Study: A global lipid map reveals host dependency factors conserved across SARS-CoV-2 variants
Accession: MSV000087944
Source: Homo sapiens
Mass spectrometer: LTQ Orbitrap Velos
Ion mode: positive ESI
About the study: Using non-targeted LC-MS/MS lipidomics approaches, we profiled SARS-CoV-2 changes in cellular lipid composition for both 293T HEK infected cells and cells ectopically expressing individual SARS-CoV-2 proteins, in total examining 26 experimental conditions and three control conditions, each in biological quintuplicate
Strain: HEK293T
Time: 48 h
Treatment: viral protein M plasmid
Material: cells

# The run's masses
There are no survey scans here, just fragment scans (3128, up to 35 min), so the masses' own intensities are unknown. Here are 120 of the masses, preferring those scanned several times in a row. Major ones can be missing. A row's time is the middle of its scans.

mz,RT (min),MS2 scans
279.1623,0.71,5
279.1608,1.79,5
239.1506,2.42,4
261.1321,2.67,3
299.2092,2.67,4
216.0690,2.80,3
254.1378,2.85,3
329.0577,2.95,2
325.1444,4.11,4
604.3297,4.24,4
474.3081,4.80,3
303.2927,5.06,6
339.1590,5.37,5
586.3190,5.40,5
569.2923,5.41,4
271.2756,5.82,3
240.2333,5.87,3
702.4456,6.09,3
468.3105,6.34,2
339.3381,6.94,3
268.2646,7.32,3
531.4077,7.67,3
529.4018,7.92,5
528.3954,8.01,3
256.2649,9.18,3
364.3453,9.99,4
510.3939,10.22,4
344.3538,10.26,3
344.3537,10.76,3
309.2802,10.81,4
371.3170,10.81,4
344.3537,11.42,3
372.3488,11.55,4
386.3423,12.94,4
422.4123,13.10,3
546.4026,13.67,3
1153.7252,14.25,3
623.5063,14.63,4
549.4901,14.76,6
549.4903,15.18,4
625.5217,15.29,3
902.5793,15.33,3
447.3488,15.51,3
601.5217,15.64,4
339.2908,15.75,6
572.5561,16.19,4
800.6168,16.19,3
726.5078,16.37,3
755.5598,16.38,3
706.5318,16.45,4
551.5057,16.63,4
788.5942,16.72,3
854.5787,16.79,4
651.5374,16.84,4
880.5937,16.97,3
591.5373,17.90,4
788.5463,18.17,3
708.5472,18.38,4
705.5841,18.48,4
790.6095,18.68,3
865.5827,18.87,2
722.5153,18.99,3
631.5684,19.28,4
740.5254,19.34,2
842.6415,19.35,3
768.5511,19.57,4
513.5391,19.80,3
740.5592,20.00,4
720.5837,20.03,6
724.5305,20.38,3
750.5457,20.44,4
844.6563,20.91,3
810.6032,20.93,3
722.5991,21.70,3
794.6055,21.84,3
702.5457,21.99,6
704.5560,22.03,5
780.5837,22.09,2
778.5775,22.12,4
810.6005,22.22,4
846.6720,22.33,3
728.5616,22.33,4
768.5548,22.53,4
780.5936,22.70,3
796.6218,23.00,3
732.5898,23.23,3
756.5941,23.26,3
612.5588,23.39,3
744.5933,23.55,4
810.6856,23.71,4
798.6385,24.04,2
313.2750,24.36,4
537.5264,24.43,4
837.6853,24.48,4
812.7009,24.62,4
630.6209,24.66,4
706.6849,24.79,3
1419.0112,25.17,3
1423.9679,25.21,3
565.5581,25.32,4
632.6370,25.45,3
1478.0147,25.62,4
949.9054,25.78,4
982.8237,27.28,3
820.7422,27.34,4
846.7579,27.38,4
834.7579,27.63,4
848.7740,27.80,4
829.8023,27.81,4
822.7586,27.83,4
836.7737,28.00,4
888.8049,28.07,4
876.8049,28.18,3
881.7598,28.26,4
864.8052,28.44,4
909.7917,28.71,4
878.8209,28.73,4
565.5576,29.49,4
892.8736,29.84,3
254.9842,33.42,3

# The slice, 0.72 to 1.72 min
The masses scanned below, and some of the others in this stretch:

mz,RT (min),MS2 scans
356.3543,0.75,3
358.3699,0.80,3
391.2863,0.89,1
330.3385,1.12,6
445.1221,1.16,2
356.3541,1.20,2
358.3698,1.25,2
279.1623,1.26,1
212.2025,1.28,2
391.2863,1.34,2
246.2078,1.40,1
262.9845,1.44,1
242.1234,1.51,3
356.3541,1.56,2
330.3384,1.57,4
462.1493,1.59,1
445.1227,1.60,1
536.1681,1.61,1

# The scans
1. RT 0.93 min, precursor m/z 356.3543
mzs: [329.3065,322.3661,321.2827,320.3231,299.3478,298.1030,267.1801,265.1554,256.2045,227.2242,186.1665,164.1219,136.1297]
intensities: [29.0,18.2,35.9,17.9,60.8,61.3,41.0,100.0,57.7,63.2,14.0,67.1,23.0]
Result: Best ion formula, uncertain: C22H46NO2+. A better scan would help confirm this. Much of the strong signal is not assigned to this ion.

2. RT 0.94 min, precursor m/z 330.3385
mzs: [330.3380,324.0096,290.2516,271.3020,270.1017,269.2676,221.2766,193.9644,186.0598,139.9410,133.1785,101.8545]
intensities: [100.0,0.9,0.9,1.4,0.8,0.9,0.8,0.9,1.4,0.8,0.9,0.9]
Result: The ion is C20H44NO2+. A better scan would help confirm this.

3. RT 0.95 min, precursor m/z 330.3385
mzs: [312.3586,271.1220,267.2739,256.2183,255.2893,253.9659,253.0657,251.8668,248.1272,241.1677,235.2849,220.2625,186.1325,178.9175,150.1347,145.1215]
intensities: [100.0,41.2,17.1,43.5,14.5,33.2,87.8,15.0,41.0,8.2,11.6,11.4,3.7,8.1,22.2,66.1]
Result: Best ion formula, uncertain: C20H44NO2+. A better scan would help confirm this. Much of the strong signal is not assigned to this ion.

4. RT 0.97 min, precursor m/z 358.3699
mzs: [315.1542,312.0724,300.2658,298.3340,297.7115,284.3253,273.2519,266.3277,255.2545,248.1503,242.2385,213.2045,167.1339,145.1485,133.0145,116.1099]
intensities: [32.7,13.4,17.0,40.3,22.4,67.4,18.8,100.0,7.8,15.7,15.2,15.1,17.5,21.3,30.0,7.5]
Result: The ion is C22H48NO2+. A better scan would help confirm this. Much of the strong signal is not assigned to this ion.

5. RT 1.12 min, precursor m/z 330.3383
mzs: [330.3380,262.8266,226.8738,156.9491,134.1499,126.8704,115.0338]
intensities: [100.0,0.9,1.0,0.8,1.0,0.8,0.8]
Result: Best ion formula, uncertain: C20H44NO2+.

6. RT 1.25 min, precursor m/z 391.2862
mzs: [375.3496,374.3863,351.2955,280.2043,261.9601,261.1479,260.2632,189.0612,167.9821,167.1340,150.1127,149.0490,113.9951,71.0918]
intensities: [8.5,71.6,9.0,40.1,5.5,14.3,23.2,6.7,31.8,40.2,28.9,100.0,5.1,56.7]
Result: Best ion formula, uncertain: C24H39O4+. A better scan would help confirm this. Much of the strong signal is not assigned to this ion.

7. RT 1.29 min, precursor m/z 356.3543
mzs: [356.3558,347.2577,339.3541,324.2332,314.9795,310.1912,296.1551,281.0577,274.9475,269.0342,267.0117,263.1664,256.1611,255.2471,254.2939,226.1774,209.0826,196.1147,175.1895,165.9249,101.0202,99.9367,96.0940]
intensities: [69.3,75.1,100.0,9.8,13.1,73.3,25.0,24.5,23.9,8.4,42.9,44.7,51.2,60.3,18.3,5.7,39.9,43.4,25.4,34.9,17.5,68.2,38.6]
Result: Best ion formula, uncertain: C22H46NO2+. A better scan would help confirm this. Much of the strong signal is not assigned to this ion.

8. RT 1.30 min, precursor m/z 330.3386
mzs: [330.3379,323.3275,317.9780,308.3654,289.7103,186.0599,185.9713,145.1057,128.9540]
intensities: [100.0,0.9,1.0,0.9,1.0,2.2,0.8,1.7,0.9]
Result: Best ion formula, uncertain: C20H44NO2+. A better scan would help confirm this.

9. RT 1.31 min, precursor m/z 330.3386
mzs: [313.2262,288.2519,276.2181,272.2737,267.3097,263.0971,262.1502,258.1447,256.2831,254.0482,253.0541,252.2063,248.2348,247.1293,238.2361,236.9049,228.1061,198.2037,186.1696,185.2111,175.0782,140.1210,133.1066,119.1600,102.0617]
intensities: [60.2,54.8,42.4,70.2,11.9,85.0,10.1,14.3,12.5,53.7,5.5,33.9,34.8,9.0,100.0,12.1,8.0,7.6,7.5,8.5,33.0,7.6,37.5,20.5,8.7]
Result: Best ion formula, uncertain: C20H44NO2+. A better scan would help confirm this. Much of the strong signal is not assigned to this ion.

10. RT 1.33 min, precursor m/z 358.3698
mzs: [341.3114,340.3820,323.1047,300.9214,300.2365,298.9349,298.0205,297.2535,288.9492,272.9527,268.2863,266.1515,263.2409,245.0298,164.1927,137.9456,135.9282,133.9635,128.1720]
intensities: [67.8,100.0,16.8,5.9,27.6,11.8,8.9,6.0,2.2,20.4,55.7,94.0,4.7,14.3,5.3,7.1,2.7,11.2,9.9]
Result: Best ion formula, uncertain: C22H48NO2+. A better scan would help confirm this. Much of the strong signal is not assigned to this ion.

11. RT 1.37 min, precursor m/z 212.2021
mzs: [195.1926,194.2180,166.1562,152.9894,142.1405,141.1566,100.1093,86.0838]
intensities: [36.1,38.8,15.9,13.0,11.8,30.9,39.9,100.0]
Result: Best ion formula, uncertain: C13H26NO+. A better scan would help confirm this. Much of the strong signal is not assigned to this ion.

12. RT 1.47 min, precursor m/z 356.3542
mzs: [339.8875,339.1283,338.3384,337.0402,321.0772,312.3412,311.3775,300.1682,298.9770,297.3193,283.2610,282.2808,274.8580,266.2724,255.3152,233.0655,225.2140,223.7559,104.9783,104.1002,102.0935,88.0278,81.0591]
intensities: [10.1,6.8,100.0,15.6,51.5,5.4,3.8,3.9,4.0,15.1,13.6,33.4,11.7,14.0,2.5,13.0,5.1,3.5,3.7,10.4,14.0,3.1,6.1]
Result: Ion C22H46NO2+, likely [M+H]+ of C22H45NO2; structure open. Much of the strong signal is not assigned to this ion.

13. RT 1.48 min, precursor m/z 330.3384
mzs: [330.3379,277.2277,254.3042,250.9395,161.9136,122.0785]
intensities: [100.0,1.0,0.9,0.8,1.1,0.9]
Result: Best ion formula, uncertain: C20H44NO2+.

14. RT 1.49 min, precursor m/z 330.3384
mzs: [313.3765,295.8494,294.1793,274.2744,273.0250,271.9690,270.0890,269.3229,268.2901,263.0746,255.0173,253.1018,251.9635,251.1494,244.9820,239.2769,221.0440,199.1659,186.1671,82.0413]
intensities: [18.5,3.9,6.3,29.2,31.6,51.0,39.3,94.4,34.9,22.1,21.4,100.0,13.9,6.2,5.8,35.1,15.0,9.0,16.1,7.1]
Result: Best ion formula, uncertain: C20H44NO2+. A better scan would help confirm this. Much of the strong signal is not assigned to this ion.

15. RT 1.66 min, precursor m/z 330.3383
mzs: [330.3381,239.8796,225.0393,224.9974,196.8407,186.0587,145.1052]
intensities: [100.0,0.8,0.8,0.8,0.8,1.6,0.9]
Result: Best ion formula, uncertain: C20H44NO2+.

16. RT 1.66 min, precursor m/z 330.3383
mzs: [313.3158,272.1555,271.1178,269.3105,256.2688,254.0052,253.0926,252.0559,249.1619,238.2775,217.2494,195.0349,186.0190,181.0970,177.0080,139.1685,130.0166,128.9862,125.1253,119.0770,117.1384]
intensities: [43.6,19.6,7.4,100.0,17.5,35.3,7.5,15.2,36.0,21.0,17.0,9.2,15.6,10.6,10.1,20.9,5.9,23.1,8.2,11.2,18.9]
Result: Best ion formula, uncertain: C20H44NO2+. Much of the strong signal is not assigned to this ion.

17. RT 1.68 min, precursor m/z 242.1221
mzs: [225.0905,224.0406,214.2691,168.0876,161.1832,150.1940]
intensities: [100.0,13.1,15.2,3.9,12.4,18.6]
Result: Best ion formula, uncertain: C12H20NO2S+. Much of the strong signal is not assigned to this ion.

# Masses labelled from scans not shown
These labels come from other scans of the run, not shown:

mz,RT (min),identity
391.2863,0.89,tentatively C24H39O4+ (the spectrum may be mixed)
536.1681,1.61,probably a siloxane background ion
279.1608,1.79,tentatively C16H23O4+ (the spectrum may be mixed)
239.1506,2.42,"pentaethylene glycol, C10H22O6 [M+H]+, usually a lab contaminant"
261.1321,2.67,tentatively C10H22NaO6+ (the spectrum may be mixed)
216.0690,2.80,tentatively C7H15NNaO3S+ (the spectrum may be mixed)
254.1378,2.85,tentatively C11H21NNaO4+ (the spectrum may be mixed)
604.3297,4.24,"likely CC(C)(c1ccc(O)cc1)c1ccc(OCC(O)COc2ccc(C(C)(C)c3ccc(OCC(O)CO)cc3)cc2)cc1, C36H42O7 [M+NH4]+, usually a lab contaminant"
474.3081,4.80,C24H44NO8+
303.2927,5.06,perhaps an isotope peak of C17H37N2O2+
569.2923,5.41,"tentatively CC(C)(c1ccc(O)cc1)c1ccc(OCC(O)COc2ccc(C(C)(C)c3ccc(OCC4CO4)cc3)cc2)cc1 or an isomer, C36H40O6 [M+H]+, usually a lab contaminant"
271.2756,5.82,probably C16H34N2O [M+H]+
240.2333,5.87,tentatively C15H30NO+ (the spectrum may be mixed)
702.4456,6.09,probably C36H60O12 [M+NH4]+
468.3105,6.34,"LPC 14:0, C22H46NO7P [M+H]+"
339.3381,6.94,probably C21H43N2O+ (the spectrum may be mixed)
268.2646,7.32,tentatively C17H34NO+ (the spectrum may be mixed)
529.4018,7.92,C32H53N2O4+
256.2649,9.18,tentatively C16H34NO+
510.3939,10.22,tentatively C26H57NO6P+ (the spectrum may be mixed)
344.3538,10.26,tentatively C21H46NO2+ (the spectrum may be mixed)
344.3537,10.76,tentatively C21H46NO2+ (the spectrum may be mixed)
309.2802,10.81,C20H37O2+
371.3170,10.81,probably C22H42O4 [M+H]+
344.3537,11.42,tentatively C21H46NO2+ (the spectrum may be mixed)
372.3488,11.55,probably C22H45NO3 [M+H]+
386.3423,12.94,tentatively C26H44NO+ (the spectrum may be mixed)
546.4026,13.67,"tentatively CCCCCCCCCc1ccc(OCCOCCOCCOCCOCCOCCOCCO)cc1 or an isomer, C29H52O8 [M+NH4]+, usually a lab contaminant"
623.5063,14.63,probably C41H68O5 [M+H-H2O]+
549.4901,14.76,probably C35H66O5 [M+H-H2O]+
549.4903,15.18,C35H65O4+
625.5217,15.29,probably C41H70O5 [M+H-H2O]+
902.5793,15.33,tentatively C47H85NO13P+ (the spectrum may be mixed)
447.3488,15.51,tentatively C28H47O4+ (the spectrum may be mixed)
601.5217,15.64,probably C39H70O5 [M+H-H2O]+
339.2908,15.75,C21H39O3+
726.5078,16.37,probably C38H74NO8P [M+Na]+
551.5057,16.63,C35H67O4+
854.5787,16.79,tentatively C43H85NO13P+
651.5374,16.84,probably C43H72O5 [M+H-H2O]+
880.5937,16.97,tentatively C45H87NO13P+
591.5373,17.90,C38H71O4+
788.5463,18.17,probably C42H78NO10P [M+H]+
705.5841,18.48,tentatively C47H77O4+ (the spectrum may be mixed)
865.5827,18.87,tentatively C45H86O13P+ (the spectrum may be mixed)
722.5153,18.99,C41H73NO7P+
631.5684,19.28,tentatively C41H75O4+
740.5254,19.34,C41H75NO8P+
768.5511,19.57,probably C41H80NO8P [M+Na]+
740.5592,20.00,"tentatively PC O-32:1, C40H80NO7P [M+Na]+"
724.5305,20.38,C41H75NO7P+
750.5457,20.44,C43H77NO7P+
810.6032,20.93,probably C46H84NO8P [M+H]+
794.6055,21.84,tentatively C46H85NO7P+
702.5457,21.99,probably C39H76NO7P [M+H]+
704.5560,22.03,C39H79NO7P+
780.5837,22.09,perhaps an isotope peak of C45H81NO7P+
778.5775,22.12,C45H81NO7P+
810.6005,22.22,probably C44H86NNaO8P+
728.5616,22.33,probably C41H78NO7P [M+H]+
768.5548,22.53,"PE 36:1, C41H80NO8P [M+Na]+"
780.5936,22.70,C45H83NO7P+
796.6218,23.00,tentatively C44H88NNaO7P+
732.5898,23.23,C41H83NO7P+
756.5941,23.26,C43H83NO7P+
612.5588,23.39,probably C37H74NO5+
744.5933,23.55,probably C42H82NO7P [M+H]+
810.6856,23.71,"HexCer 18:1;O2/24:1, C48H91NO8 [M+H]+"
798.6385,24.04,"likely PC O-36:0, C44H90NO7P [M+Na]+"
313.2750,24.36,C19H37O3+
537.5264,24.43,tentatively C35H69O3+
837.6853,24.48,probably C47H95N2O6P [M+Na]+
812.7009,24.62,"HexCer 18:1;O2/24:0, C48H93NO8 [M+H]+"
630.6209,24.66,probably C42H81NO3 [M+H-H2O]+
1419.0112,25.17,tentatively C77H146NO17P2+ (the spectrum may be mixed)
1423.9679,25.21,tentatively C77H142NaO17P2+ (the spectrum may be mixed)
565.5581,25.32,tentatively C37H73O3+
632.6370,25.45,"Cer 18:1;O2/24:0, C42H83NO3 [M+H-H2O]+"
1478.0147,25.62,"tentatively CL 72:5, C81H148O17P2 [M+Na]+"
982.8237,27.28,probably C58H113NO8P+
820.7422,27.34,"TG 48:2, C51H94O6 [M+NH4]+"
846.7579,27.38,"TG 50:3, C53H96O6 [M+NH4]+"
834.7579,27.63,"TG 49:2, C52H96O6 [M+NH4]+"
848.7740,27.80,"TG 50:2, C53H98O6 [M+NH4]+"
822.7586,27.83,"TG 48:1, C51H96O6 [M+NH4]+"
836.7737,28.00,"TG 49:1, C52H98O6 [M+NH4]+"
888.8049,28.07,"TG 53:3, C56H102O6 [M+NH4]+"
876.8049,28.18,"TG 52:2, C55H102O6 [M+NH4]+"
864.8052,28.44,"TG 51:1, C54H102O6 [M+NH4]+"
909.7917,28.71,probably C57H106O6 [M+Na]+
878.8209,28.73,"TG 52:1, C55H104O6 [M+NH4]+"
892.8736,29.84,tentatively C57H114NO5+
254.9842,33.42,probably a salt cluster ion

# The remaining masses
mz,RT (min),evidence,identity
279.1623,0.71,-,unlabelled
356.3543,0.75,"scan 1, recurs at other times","tentatively C22H46NO2+ (the spectrum may be mixed) (perhaps background, or a peak's tail)"
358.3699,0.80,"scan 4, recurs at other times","probably C22H48NO2+ (the spectrum may be mixed) (perhaps background, or a peak's tail)"
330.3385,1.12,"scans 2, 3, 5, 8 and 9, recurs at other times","probably C20H44NO2+ (perhaps background, or a peak's tail)"
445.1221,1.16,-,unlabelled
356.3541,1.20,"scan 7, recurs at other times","tentatively C22H46NO2+ (the spectrum may be mixed) (perhaps background, or a peak's tail)"
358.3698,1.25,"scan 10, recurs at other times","tentatively C22H48NO2+ (the spectrum may be mixed) (perhaps background, or a peak's tail)"
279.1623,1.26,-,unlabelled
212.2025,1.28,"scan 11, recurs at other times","tentatively C13H26NO+ (the spectrum may be mixed) (perhaps background, or a peak's tail)"
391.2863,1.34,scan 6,tentatively C24H39O4+ (the spectrum may be mixed)
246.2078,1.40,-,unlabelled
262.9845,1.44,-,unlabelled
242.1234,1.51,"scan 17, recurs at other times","tentatively C12H20NO2S+ (the spectrum may be mixed) (perhaps background, or a peak's tail)"
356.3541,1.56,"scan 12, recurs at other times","probably C22H45NO2 [M+H]+ (the spectrum may be mixed) (perhaps background, or a peak's tail)"
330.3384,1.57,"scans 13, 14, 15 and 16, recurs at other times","tentatively C20H44NO2+ (perhaps background, or a peak's tail)"
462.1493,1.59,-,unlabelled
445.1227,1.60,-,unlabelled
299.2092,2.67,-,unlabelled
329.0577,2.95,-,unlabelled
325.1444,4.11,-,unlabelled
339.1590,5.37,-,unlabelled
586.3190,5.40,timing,"probably [M+NH4]+ of the molecule that gives 569.2923 (C36H40O6), usually a lab contaminant"
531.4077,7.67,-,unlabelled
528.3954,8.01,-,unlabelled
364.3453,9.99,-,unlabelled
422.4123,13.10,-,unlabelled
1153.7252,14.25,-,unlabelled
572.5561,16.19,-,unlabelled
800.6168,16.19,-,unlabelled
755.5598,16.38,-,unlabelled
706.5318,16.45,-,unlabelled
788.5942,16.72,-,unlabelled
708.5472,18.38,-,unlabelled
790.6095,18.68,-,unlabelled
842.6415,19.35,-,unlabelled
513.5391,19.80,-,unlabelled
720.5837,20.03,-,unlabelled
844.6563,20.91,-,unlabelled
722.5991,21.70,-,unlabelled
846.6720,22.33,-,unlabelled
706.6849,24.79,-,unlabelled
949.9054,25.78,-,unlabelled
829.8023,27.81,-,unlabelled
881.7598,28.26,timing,probably [M+Na]+ of the molecule that gives 876.8049 (TG 52:2)
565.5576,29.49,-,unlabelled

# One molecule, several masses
- At 5.41 min, 2 masses probably come from one molecule, tentatively CC(C)(c1ccc(O)cc1)c1ccc(OCC(O)COc2ccc(C(C)(C)c3ccc(OCC4CO4)cc3)cc2)cc1 or an isomer (C36H40O6), usually a lab contaminant: 569.2923 [M+H]+ and 586.3190 [M+NH4]+.
- At 28.18 min, 2 masses probably come from one molecule, TG 52:2 (C55H102O6): 876.8049 [M+NH4]+ and 881.7598 [M+Na]+.